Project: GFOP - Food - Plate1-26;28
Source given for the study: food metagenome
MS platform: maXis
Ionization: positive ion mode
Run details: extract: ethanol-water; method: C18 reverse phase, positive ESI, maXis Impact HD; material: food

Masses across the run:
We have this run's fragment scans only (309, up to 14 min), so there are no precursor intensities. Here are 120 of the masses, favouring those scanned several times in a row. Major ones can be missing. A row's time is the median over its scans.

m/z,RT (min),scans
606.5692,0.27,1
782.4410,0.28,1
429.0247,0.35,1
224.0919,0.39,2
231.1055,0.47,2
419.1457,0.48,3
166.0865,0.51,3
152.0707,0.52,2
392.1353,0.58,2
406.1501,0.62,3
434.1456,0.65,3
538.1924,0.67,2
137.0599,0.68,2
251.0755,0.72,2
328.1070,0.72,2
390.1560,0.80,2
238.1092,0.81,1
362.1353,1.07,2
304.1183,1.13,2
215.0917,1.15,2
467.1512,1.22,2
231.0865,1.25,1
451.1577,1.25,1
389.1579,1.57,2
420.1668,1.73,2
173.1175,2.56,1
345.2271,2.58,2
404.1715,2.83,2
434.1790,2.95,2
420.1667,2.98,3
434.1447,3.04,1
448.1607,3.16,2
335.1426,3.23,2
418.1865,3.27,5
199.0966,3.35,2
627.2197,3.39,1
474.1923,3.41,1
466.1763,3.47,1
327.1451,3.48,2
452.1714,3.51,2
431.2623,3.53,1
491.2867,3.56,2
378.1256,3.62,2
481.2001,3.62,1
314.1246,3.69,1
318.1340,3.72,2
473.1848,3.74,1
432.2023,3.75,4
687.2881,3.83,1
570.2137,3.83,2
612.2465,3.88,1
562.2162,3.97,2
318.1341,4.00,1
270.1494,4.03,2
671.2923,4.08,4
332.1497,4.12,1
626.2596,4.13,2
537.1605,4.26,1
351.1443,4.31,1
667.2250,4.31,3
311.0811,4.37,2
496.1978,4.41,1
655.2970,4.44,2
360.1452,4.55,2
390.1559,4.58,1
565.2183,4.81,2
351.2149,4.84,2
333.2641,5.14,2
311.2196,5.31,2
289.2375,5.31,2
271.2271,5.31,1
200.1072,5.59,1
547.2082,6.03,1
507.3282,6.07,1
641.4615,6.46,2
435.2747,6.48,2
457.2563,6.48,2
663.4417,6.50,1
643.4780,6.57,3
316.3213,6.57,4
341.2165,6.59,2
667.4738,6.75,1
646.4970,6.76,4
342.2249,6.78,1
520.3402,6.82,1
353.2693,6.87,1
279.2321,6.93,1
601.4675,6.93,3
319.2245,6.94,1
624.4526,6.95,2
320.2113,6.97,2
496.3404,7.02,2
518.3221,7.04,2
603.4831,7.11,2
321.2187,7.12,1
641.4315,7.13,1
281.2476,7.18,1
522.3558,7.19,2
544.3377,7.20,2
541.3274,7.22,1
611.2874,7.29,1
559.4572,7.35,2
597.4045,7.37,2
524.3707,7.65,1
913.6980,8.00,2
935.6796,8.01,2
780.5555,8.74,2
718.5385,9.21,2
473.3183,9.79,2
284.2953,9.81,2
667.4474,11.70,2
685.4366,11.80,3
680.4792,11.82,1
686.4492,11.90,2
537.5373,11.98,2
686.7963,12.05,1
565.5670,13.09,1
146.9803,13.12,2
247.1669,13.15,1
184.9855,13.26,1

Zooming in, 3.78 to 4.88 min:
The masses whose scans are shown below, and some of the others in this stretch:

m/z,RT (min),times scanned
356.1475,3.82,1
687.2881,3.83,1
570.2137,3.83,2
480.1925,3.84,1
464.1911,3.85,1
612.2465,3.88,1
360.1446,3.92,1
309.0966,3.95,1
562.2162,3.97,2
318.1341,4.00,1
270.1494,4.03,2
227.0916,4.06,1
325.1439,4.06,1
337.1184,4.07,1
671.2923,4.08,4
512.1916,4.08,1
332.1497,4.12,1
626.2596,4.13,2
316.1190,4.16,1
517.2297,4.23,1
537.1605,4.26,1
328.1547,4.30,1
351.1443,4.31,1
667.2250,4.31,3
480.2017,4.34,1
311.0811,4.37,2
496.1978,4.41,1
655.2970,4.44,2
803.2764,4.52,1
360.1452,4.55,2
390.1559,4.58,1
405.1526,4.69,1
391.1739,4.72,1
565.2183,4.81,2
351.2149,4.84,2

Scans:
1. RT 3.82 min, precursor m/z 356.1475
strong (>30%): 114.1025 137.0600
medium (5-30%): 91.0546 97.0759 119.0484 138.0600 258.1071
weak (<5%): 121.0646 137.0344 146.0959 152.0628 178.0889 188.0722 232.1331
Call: Ion C18H23NNaO5+, likely [M+Na]+ of C18H23NO5; structure open. Another ion of the same compound would help confirm this.
Assigned peaks: m/z 91.0546 C7H7+; m/z 119.0484 C8H7O+; m/z 121.0646 C8H9O+; m/z 137.0600 C8H9O2+; m/z 146.0959 C10H12N+

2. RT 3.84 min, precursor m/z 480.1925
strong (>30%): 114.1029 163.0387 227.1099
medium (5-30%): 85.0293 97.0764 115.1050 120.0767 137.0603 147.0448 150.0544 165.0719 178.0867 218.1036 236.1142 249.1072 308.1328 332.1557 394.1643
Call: By mass alone: 137.0603 C8H9O2+, 114.1029 C5H12N3+, 97.0764 C5H9N2+.

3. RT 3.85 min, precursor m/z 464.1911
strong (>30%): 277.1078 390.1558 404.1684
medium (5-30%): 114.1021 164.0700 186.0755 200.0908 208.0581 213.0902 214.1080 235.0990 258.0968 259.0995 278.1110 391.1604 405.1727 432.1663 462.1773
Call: Neutral losses: CH4O to 432.1663. By mass alone: 114.1021 C5H12N3+.

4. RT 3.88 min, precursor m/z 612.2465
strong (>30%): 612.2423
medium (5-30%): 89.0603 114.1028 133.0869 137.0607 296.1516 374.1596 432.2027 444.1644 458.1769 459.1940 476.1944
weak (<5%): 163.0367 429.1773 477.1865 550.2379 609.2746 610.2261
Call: By mass alone: 114.1028 C5H12N3+, 89.0603 C4H9O2+. Possible markers: 89.0603 (polyethylene glycol unit).

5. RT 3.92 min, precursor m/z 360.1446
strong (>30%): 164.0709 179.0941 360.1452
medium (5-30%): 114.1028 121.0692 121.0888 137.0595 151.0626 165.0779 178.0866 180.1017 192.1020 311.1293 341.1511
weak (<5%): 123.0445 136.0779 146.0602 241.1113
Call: Tentative composition C19H22NO6+.
Assigned peaks: m/z 121.0888 C8H11N+•; m/z 123.0445 C7H7O2+; m/z 137.0595 C8H9O2+; m/z 146.0602 C9H8NO+; m/z 151.0626 C8H9NO2+•; m/z 164.0709 C9H10NO2+ loss of C10H12O4; m/z 165.0779 C9H11NO2+•; m/z 178.0866 C10H12NO2+ loss of C9H10O4; m/z 179.0941 C10H13NO2+•; m/z 180.1017 C10H14NO2+ loss of C9H8O4; m/z 192.1020 C11H14NO2+ loss of C8H8O4; m/z 360.1452 C19H22NO6+ (precursor)

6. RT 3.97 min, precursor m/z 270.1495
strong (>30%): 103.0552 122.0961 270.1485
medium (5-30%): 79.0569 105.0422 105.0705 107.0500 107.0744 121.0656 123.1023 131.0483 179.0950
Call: Ion C17H20NO2+, likely [M+H]+ of C17H19NO2; structure open. A better scan would help confirm this.
Assigned peaks: m/z 103.0552 C8H7+ loss of C9H13NO2; m/z 105.0705 C8H9+ loss of C9H11NO2; m/z 107.0500 C7H7O+ loss of C10H13NO; m/z 121.0656 C8H9O+ loss of C9H11NO; m/z 122.0961 C8H12N+ loss of C9H8O2; m/z 270.1485 C17H20NO2+ (precursor)

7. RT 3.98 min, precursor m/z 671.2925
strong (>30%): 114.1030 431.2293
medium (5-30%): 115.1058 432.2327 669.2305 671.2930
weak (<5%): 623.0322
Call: Tentative composition C32H47O15+. A better scan would help confirm this.

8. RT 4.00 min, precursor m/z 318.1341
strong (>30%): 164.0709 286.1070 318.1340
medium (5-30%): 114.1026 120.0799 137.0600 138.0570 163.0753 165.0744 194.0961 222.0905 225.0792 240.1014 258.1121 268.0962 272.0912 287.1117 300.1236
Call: Composition C17H20NO5+; not identified further.
Assigned peaks: m/z 120.0799 C8H10N+ loss of C9H10O5; m/z 137.0600 C8H9O2+ loss of C9H11NO3; m/z 163.0753 C10H11O2+ loss of C7H9NO3; m/z 164.0709 C9H10NO2+ loss of C8H10O3; m/z 194.0961 C14H12N+ loss of C3H8O5; m/z 225.0792 C14H11NO2+•; m/z 240.1014 C15H14NO2+ loss of C2H6O3; m/z 258.1121 C15H16NO3+ loss of C2H4O2; m/z 268.0962 C16H14NO3+; m/z 272.0912 C15H14NO4+ loss of C2H6O; m/z 286.1070 C16H16NO4+ loss of CH4O; m/z 300.1236 C17H18NO4+ loss of H2O; m/z 318.1340 C17H20NO5+ (precursor)

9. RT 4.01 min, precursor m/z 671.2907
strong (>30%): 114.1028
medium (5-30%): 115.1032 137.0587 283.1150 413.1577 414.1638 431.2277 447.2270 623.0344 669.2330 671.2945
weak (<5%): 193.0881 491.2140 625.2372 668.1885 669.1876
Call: Composition C32H47O15+; not identified further. A better scan would help confirm this.

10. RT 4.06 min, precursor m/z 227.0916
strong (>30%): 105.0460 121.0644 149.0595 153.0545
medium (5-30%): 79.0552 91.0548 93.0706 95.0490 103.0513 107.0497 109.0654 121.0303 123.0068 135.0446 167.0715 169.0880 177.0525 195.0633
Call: Ion C11H15O5+, likely [M+H]+ of C11H14O5; structure open.
Assigned peaks: m/z 79.0552 C6H7+ loss of C5H8O5; m/z 91.0548 C7H7+ loss of C4H8O5; m/z 93.0706 C7H9+ loss of C4H6O5; m/z 95.0490 C6H7O+ loss of C5H8O4; m/z 107.0497 C7H7O+ loss of C4H8O4; m/z 109.0654 C7H9O+ loss of C4H6O4; m/z 121.0644 C8H9O+ loss of C3H6O4; m/z 135.0446 C8H7O2+ loss of C3H8O3; m/z 149.0595 C9H9O2+ loss of C2H6O3; m/z 153.0545 C8H9O3+ loss of C3H6O2; m/z 167.0715 C9H11O3+ loss of C2H4O2

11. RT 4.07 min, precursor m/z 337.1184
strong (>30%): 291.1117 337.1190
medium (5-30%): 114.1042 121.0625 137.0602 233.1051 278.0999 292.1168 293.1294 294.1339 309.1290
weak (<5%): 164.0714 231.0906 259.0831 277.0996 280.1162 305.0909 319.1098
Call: Neutral losses: CO2 to 293.1294. By mass alone: 137.0602 C8H9O2+.

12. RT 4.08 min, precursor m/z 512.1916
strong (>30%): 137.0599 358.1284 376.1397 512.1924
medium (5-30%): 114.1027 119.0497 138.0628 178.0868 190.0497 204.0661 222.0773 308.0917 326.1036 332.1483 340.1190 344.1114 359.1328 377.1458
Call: By mass alone: 114.1027 C5H12N3+.

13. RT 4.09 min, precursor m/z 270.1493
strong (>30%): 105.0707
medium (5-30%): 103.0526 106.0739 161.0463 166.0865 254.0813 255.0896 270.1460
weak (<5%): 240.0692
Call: Tentative composition C17H20NO2+.
Assigned peaks: m/z 105.0707 C8H9+ loss of C9H11NO2; m/z 166.0865 C9H12NO2+ loss of C8H8

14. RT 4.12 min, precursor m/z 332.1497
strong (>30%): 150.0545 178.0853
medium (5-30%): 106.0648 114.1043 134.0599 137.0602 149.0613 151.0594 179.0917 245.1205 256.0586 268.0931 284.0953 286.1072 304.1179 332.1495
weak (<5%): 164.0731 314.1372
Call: Tentative composition C18H22NO5+.
Assigned peaks: m/z 106.0648 C7H8N+; m/z 134.0599 C8H8NO+ loss of C10H14O4; m/z 137.0602 C8H9O2+ loss of C10H13NO3; m/z 150.0545 C8H8NO2+ loss of C10H14O3; m/z 179.0917 C7H15O5+ loss of C11H7N; m/z 286.1072 C16H16NO4+ loss of C2H6O; m/z 304.1179 C16H18NO5+ loss of C2H4; m/z 332.1495 C18H22NO5+ (precursor)

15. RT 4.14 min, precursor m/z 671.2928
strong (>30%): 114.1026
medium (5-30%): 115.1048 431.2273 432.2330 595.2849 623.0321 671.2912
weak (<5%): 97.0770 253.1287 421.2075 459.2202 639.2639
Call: Composition C32H47O15+; not identified further. A better scan would help confirm this.

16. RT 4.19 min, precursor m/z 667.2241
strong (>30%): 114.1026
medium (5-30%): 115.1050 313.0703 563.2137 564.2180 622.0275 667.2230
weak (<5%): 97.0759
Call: Composition C31H39O16+; not identified further. Another ion of the same compound would help confirm this.

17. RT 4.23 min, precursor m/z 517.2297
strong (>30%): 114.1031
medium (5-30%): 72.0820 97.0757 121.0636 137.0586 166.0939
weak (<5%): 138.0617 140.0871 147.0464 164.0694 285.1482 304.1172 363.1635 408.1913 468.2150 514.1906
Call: Tentative composition C25H33N4O8+.
Assigned peaks: m/z 97.0757 C5H9N2+; m/z 114.1031 C5H12N3+; m/z 137.0586 C6H7N3O+•

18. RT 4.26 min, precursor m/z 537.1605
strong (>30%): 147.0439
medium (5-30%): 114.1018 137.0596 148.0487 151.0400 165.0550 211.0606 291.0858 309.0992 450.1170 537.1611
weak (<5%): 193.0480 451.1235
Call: Ion C25H29O13+, likely [M+H]+ of C25H28O13; structure open.
Structure candidates for C25H28O13 [M+H]+, most likely first: C=CC1C(OC2OC(COC(=O)C=Cc3ccc(O)cc3)C(O)C(O)C2O)OC=C(C(=O)O)C1CC(=O)O, p=6%; CC1OC(=O)CC2C(C(=O)O)=COC(OC3OC(COC(=O)C=Cc4ccc(O)cc4)C(O)C(O)C3O)C12, p=5%; not listed, p=89%
Assigned peaks: m/z 137.0596 C8H9O2+; m/z 147.0439 C9H7O2+; m/z 151.0400 C8H7O3+; m/z 165.0550 C9H9O3+; m/z 211.0606 C10H11O5+; m/z 291.0858 C15H15O6+; m/z 450.1170 C21H22O11+•; m/z 451.1235 C21H23O11+ loss of C4H6O2; m/z 537.1611 C25H29O13+ (precursor)

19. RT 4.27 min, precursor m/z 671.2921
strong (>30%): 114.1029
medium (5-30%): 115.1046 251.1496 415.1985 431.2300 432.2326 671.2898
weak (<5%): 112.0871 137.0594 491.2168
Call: Tentative composition C32H47O15+. A better scan would help confirm this.

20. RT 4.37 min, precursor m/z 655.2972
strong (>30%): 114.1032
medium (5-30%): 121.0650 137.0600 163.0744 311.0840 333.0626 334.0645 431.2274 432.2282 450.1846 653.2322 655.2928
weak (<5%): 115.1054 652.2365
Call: By mass alone: 137.0600 C8H9O2+, 121.0650 C8H9O+.

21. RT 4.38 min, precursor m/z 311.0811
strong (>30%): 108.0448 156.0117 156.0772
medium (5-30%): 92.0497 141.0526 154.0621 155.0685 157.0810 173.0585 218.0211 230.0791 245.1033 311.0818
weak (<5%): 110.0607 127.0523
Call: [M+H]+ of C12H14N4O4S, probably Sulfadimethoxine, COc1cc(NS(=O)(=O)c2ccc(N)cc2)nc(OC)n1.
Structure candidates for C12H14N4O4S [M+H]+, most likely first: Sulfadimethoxine, COc1cc(NS(=O)(=O)c2ccc(N)cc2)nc(OC)n1, p=79%; sulphamoprine, COc1cc(OC)nc(NS(=O)(=O)c2ccc(N)cc2)n1, p=9%; Sulfadoxine, COc1ncnc(NS(=O)(=O)c2ccc(N)cc2)c1OC, p=5%; not listed, p=7%
Assigned peaks: m/z 92.0497 C6H6N+ from *c1ccc(N)cc1; m/z 108.0448 C6H6NO+; m/z 110.0607 C6H8NO+; m/z 154.0621 C6H8N3O2+ from *Nc1cc(OC)nc(OC)n1; m/z 156.0117 C6H6NO2S+ from *S(=O)(=O)c1ccc(N)cc1; m/z 156.0772 C6H10N3O2+ from *Nc1cc(OC)nc(OC)n1; m/z 245.1033 C12H13N4O2+ loss of H2O2S; m/z 311.0818 C12H15N4O4S+ (precursor)

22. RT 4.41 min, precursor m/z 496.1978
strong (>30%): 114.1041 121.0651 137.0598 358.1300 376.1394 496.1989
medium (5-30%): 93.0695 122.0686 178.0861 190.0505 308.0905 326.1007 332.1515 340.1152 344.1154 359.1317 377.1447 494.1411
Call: By mass alone: 121.0651 C8H9O+, 93.0695 C7H9+.

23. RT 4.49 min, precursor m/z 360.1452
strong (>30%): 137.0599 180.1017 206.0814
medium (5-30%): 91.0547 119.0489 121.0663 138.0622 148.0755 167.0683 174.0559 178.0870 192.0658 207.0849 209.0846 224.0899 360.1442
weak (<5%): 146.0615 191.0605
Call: Ion C19H22NO6+, likely [M+H]+ of C19H21NO6; structure open.
Assigned peaks: m/z 91.0547 C7H7+; m/z 119.0489 C8H7O+; m/z 137.0599 C8H9O2+; m/z 148.0755 C9H10NO+; m/z 174.0559 C10H8NO2+ loss of C9H14O4; m/z 178.0870 C10H12NO2+ loss of C9H10O4; m/z 180.1017 C10H14NO2+ loss of C9H8O4; m/z 192.0658 C10H10NO3+ loss of C9H12O3; m/z 206.0814 C11H12NO3+ loss of C8H10O3; m/z 360.1442 C19H22NO6+ (precursor)

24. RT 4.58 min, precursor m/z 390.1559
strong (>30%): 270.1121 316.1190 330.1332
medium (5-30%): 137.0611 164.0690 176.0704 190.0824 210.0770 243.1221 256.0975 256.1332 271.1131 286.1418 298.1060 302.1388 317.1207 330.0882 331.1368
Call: Ion C20H24NO7+, likely [M+H]+ of C20H23NO7; structure open.
Assigned peaks: m/z 176.0704 C10H10NO2+; m/z 210.0770 C10H12NO4+ loss of C10H12O3; m/z 243.1221 C12H19O5+ loss of C8H5NO2; m/z 256.0975 C15H14NO3+ loss of C5H10O4; m/z 256.1332 C16H18NO2+ loss of C4H6O5; m/z 270.1121 C16H16NO3+ loss of C4H8O4; m/z 302.1388 C17H20NO4+ loss of C3H4O3; m/z 316.1190 C17H18NO5+ loss of C3H6O2; m/z 330.1332 C18H20NO5+ loss of C2H4O2

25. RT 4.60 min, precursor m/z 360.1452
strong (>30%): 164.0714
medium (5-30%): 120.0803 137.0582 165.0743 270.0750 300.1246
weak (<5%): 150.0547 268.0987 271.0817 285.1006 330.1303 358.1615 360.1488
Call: Tentative composition C19H22NO6+. A better scan would help confirm this.
Assigned peaks: m/z 120.0803 C8H10N+; m/z 164.0714 C9H10NO2+ loss of C10H12O4; m/z 300.1246 C17H18NO4+ loss of C2H4O2; m/z 360.1488 C19H22NO6+ (precursor)

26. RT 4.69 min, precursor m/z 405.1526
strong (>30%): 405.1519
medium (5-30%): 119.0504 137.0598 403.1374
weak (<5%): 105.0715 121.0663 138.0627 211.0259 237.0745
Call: Tentative composition C19H26NaO8+.

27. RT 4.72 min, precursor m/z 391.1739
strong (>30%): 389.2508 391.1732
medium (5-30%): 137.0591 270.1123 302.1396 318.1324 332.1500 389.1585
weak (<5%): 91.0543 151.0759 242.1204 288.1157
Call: By mass alone: 151.0759 C9H11O2+, 91.0543 C7H7+.

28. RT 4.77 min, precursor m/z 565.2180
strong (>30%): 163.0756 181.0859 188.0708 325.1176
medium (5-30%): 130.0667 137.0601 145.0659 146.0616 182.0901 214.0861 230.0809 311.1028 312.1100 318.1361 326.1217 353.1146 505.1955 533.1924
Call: Ion C30H33N2O9+, likely [M+H]+ of C30H32N2O9; structure open.
Assigned peaks: m/z 137.0601 C8H9O2+; m/z 145.0659 C10H9O+; m/z 163.0756 C10H11O2+; m/z 181.0859 C10H13O3+; m/z 188.0708 C11H10NO2+; m/z 214.0861 C13H12NO2+; m/z 230.0809 C13H12NO3+; m/z 311.1028 C17H15N2O4+; m/z 318.1361 C20H18N2O2+•; m/z 325.1176 C18H17N2O4+; m/z 353.1146 C19H17N2O5+; m/z 533.1924 C29H29N2O8+ loss of CH4O

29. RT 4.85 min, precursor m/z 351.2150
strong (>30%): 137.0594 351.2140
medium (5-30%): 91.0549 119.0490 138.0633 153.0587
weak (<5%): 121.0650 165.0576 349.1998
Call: Tentative composition C18H32NaO5+. A better scan would help confirm this.
Assigned peaks: m/z 91.0549 C7H7+; m/z 119.0490 C8H7O+; m/z 121.0650 C8H9O+; m/z 137.0594 C8H9O2+; m/z 351.2140 C18H32NaO5+ (precursor)

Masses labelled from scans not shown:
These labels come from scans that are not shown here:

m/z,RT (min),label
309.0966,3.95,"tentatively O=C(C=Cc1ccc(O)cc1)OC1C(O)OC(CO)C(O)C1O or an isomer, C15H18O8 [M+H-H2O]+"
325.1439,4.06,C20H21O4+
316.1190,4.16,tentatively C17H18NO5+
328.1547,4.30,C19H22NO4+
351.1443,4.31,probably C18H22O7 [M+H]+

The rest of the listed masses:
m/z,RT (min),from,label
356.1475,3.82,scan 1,probably C18H23NO5 [M+Na]+
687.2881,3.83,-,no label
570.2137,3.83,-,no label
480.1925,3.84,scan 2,no label
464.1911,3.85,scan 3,no label
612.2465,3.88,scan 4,no label
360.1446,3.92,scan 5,tentatively C19H22NO6+
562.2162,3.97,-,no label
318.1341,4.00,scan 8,C17H20NO5+
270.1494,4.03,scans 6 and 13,probably C17H19NO2 [M+H]+
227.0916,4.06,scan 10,probably C11H14O5 [M+H]+
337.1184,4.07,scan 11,no label
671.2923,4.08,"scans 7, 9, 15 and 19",tentatively C32H47O15+
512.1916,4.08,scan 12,no label
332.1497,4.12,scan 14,tentatively C18H22NO5+
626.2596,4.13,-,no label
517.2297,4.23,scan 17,tentatively C25H33N4O8+
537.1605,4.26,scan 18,probably C25H28O13 [M+H]+
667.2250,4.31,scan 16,probably C31H39O16+
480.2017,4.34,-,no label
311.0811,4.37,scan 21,"likely Sulfadimethoxine, C12H14N4O4S [M+H]+, often an added standard"
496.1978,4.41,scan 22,no label
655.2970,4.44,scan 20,no label
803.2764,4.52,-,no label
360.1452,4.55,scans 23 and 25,probably C19H21NO6 [M+H]+
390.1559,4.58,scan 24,probably C20H23NO7 [M+H]+
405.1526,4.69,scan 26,tentatively C19H26NaO8+
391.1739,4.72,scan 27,no label
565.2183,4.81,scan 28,probably C30H32N2O9 [M+H]+
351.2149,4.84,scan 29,tentatively C18H32NaO5+